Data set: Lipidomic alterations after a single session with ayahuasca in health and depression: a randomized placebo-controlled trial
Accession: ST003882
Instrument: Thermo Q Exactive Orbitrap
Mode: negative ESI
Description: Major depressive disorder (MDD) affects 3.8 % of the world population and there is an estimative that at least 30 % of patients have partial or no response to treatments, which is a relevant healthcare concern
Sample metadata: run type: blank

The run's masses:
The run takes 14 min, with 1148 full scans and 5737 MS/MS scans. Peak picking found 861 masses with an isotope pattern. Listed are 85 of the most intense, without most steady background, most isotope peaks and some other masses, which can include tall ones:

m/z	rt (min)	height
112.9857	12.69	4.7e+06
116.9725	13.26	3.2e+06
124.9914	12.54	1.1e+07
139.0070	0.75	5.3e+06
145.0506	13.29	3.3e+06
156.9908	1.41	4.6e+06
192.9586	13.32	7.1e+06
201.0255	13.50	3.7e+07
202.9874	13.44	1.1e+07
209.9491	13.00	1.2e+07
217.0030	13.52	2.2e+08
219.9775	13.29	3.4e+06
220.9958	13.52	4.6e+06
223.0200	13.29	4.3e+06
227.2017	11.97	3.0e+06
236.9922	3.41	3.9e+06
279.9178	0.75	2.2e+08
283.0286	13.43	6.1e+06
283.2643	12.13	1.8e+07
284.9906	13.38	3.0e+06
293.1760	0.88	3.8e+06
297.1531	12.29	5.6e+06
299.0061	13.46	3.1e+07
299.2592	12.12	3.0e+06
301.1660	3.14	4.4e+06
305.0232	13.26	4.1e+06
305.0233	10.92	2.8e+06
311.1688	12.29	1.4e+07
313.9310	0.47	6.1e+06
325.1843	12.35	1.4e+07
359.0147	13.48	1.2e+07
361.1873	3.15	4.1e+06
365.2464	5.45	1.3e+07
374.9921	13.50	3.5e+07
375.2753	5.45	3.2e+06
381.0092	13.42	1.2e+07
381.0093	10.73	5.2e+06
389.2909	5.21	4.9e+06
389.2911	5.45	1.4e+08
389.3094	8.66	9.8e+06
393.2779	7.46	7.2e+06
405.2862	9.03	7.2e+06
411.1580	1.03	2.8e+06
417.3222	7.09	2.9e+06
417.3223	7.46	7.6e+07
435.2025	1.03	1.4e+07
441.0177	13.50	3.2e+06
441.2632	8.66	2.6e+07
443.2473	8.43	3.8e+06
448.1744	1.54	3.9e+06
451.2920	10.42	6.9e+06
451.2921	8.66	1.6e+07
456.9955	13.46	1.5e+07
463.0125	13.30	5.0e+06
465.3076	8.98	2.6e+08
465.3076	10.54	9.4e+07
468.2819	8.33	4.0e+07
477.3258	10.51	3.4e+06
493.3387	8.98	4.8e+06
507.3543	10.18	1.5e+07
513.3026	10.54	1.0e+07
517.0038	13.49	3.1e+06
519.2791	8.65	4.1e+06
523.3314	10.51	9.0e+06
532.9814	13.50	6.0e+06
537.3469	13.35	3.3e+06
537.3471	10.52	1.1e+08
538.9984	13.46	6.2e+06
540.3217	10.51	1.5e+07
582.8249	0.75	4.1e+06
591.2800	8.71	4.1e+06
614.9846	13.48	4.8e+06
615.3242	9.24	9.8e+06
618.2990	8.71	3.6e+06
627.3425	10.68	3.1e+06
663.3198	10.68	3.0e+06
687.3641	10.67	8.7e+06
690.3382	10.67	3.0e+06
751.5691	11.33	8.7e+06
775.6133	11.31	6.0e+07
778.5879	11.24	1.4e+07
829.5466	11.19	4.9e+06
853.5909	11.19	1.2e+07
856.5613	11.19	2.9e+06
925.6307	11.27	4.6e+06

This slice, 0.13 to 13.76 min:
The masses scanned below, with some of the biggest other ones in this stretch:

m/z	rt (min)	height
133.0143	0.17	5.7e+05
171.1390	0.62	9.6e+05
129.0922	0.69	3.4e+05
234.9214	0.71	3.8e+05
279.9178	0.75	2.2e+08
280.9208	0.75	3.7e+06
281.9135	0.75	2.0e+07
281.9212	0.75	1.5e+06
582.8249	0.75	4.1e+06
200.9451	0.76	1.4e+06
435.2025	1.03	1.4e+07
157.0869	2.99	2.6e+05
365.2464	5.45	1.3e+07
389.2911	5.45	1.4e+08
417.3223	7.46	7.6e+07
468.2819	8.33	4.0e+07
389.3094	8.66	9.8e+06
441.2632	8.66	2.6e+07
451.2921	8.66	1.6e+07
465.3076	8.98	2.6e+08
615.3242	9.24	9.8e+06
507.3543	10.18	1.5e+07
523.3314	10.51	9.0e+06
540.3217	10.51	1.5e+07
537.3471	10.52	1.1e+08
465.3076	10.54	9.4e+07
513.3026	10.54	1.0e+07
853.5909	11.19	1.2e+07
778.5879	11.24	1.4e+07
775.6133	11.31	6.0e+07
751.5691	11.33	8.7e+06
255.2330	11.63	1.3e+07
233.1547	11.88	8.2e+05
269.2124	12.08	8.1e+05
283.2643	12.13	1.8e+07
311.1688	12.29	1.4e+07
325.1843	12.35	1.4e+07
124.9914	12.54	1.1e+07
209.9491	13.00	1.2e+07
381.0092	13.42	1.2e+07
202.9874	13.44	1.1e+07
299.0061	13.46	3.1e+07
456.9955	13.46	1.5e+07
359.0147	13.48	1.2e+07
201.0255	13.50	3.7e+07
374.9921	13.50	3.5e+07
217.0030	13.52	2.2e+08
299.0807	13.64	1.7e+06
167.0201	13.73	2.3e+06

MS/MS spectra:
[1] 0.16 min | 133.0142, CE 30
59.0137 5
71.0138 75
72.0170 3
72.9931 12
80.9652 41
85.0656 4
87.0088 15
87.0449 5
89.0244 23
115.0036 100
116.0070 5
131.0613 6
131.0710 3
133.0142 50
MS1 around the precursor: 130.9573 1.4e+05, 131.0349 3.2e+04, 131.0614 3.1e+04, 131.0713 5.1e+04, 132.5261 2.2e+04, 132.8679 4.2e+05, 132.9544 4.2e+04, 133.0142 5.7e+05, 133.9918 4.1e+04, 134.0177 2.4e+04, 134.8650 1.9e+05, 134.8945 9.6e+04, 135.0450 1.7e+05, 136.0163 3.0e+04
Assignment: The ion is C4H5O5-. (p = 1.00).
Assigned peaks: m/z 133.0142 C4H5O5- precursor | m/z 115.0036 C4H3O4- (H2O lost) | m/z 89.0244 C3H5O3- (CO2 lost) | m/z 87.0088 C3H3O3- (CH2O2 lost) | m/z 72.9931 C2HO3- (C2H4O2 lost) | m/z 71.0138 C3H3O2- (CH2O3 lost) | m/z 59.0137 C2H3O2- (C2H2O3 lost)

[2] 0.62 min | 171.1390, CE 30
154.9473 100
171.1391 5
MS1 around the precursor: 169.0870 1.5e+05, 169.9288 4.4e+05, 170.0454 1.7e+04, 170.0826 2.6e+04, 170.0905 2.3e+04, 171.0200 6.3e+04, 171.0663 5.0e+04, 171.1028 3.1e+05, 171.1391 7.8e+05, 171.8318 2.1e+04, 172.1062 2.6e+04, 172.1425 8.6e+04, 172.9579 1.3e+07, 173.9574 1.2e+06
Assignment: Likely formula C10H20O2 ([M-H]-, ion C10H19O2-). Much of the strong signal is not assigned to this ion.

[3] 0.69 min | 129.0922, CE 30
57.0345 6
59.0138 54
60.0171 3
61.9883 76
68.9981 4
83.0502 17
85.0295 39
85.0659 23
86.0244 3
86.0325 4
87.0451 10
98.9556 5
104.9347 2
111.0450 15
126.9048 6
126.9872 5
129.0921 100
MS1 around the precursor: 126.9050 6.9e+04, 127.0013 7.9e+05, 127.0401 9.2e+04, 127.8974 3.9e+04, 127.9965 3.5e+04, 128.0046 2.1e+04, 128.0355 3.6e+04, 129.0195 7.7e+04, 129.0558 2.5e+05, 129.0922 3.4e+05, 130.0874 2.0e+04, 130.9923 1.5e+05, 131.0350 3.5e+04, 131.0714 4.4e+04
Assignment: The ion is C7H13O2-. (p = 1.00).
Assigned peaks: m/z 129.0921 C7H13O2- precursor | m/z 87.0451 C4H7O2- (C3H6 lost) | m/z 85.0659 C5H9O- (C2H4O lost) | m/z 85.0295 C4H5O2- (C3H8 lost) | m/z 83.0502 C5H7O- (C2H6O lost) | m/z 59.0138 C2H3O2- (C5H10 lost) | m/z 57.0345 C3H5O- (C4H8O lost)

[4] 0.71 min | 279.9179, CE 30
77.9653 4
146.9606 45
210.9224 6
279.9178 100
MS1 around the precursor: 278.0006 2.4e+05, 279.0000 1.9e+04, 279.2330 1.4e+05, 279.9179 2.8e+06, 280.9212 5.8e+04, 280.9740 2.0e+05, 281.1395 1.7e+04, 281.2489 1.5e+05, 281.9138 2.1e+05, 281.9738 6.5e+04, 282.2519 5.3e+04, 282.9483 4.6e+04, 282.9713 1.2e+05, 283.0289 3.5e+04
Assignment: Level 2: 1,1,1-Trifluoro-N-((trifluoromethyl)sulfonyl)methanesulfonamide | C2HF6NO4S2 | [M-H]- | O=S(=O)(NS(=O)(=O)C(F)(F)F)C(F)(F)F

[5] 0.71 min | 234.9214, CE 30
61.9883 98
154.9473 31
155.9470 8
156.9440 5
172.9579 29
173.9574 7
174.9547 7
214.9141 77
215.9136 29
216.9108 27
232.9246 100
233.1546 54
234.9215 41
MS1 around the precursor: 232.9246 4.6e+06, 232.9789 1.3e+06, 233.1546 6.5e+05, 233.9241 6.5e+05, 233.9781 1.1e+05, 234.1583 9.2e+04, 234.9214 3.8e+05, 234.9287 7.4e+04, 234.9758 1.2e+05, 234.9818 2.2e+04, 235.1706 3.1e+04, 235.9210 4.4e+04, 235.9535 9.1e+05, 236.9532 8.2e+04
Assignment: Likely inorganic or metal-containing ion. (p = 0.80)

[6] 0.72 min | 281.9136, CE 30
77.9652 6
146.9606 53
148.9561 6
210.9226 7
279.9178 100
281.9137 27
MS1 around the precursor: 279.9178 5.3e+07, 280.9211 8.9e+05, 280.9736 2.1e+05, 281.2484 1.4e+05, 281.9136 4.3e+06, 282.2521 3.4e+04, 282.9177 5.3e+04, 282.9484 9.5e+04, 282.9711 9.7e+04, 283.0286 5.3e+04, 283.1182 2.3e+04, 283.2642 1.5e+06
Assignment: Likely inorganic or metal-containing ion. (p = 0.80)

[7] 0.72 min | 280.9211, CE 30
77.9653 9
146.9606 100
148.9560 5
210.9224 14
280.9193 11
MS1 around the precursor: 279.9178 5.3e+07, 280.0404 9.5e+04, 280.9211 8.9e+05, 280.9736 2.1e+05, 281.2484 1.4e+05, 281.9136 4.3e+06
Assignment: [M-H]- of C2HF6NO4S2, probably O=S(=O)(NS(=O)(=O)C(F)(F)F)C(F)(F)F. The selected precursor is its M+1 isotope peak. (p = 0.86)

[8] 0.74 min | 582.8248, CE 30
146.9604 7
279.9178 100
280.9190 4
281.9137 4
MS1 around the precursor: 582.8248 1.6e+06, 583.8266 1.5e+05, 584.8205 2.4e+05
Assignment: Comes out with scan 4, and the two masses fit one molecule, C2HF6NO4S2, as [M-H]- there and [2M+Na-2H]- here. Going by this scan only: Likely inorganic or metal-containing ion. (p = 0.80)

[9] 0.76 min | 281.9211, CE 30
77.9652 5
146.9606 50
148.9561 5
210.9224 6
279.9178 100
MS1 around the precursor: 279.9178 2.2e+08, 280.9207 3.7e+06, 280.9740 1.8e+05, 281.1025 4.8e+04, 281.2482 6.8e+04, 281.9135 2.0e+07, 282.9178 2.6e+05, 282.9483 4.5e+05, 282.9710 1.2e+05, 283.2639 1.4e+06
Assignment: Likely inorganic or metal-containing ion. (p = 0.80) The spectrum may be mixed.

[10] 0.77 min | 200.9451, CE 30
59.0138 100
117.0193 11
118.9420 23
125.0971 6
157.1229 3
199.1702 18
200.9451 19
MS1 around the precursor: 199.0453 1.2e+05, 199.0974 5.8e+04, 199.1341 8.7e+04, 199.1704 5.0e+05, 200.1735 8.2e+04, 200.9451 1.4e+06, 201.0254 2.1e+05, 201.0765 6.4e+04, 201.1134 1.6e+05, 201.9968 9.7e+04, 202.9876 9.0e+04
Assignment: Not annotated.

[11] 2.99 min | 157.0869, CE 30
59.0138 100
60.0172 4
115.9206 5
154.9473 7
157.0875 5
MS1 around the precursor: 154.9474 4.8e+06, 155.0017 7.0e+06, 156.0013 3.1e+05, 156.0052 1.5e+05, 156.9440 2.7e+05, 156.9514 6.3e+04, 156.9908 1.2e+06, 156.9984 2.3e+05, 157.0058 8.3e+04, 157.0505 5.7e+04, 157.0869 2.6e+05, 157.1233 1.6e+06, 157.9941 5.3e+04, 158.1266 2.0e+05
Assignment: Likely formula C8H14O3 ([M-H]-, ion C8H13O3-). (p = 0.95).
Candidates for C8H14O3 [M-H]-, with the chance of each: 4-hydroxy-5-(2-methylpropyl)oxolan-2-one, CC(C)CC1OC(=O)CC1O: 0.10 | Tetrahydro-4-hydroxy-6-propylpyran-2-one, CCCC1CC(O)CC(=O)O1: 0.05 | CC1CCCC(O)CC(=O)O1: 0.03 | other: 0.82
Assigned peaks: m/z 157.0875 C8H13O3- precursor | m/z 59.0138 C2H3O2- (C6H10O lost)

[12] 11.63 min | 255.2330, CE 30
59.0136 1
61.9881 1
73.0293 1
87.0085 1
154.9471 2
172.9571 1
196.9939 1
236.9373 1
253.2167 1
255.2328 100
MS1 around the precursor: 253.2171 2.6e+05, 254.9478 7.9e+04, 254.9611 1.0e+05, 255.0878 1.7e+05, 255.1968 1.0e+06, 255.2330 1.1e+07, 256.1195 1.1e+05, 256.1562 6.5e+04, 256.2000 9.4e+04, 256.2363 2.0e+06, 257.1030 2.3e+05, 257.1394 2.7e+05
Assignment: The ion is C16H31O2-.

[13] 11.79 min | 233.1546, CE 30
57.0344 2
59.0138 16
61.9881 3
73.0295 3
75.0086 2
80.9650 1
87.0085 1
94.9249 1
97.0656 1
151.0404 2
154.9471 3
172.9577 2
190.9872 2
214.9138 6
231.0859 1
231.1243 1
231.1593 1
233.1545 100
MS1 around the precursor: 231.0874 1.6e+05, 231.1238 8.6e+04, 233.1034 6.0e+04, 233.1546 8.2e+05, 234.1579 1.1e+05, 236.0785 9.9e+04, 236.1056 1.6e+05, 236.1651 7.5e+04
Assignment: The ion is C15H21O2-. (p = 0.93).
Assigned peaks: m/z 233.1545 C15H21O2- precursor | m/z 97.0656 C6H9O- (C9H12O lost) | m/z 73.0295 C3H5O2- (C12H16 lost) | m/z 59.0138 C2H3O2- (C13H18 lost) | m/z 57.0344 C3H5O- (C12H16O lost)

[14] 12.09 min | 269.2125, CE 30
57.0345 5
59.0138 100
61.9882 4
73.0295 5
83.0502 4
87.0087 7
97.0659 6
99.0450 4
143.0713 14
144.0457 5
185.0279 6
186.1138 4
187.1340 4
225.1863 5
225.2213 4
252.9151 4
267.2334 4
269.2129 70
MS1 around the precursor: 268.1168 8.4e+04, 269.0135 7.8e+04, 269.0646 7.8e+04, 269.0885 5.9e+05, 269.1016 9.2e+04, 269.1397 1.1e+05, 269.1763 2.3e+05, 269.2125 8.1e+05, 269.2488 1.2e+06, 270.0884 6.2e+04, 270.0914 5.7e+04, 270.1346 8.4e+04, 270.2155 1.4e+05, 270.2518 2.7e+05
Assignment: The ion is C16H29O3-. (p = 0.95).
Assigned peaks: m/z 269.2129 C16H29O3- precursor | m/z 225.2213 C15H29O- (CO2 lost) | m/z 225.1863 C14H25O2- (C2H4O lost) | m/z 143.0713 C7H11O3- (C9H18 lost) | m/z 97.0659 C6H9O- (C10H20O2 lost) | m/z 87.0087 C3H3O3- (C13H26 lost) | m/z 73.0295 C3H5O2- (C13H24O lost) | m/z 59.0138 C2H3O2- | m/z 57.0345 C3H5O-

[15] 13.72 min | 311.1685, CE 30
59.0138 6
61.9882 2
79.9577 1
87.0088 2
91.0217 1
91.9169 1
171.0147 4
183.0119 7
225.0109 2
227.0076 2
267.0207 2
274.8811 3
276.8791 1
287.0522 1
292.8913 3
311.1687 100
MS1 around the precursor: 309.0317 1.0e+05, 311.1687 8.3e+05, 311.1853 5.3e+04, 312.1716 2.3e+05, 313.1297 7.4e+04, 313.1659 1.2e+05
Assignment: Tentative composition C17H27O3S-.

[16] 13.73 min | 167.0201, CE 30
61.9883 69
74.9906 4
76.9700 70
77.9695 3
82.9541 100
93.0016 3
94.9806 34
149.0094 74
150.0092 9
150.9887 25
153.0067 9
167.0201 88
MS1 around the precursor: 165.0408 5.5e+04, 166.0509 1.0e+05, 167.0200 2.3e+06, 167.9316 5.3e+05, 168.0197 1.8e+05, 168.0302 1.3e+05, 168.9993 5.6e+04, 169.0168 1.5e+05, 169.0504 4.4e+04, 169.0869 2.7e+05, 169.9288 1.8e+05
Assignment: Likely magnesium adduct ion: MgC3H10NO3Cl-. (p = 0.72)

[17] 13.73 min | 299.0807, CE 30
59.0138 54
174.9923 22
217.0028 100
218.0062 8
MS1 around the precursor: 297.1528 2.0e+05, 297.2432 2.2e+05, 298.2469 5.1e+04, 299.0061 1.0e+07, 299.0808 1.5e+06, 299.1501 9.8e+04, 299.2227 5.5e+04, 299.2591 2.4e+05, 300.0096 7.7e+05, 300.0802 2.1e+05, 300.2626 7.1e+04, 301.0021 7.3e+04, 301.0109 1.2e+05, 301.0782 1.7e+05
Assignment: Tentative formulas, best first: C10H19O8S-, score 0.89; C13H16ClN2O4-, score 0.11. Assuming C10H19O8S-: fragment formulas: 217.0028 C4H9O8S-, 174.9923 C2H7O7S-, 59.0138 C2H3O2-. The spectrum may be mixed.

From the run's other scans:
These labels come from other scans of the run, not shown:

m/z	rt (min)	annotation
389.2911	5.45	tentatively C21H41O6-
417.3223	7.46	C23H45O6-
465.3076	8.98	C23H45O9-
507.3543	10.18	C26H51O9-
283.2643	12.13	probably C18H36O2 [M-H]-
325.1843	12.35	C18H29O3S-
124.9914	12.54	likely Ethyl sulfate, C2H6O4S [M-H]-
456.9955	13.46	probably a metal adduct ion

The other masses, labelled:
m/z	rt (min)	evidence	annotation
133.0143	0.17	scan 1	C4H5O5-
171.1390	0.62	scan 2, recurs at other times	probably C10H20O2 [M-H]- (the spectrum may be mixed) (perhaps background, or a peak's tail)
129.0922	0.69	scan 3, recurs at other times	C7H13O2- (perhaps background, or a peak's tail)
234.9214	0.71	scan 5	probably an inorganic or metal-containing ion
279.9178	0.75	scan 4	putatively 1,1,1-Trifluoro-N-((trifluoromethyl)sulfonyl)methanesulfonamide, C2HF6NO4S2 [M-H]-, usually a lab contaminant
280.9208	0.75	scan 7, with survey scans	probably an isotope peak of 279.9178
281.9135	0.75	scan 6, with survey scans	probably an isotope peak of 279.9178
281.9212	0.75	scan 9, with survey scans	probably an isotope peak of 279.9178
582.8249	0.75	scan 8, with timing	probably [2M+Na-2H]- of the molecule that gives 279.9178 (C2HF6NO4S2), usually a lab contaminant
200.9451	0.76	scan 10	unknown
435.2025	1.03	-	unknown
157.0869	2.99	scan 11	probably C8H14O3 [M-H]-
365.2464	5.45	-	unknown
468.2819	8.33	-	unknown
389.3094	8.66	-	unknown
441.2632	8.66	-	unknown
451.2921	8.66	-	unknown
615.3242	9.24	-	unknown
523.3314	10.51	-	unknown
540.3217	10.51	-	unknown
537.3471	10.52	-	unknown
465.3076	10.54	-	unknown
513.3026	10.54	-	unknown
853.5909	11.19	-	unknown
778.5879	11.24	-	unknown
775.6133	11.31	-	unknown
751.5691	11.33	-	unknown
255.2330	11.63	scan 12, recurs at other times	probably C16H31O2- (perhaps background, or a peak's tail)
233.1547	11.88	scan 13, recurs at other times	C15H21O2- (perhaps background, or a peak's tail)
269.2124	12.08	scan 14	C16H29O3-
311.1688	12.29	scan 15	tentatively C17H27O3S-
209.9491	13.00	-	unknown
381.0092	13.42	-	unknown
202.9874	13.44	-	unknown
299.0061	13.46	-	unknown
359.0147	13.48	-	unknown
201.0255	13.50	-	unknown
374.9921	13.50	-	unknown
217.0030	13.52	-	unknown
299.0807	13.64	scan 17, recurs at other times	unknown (perhaps background, or a peak's tail)
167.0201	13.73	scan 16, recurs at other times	probably a magnesium adduct ion (perhaps background, or a peak's tail)

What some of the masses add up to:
- At 0.75 min, 2 masses probably come from one molecule, putatively 1,1,1-Trifluoro-N-((trifluoromethyl)sulfonyl)methanesulfonamide (C2HF6NO4S2), usually a lab contaminant: 279.9178 [M-H]- and 582.8249 [2M+Na-2H]-.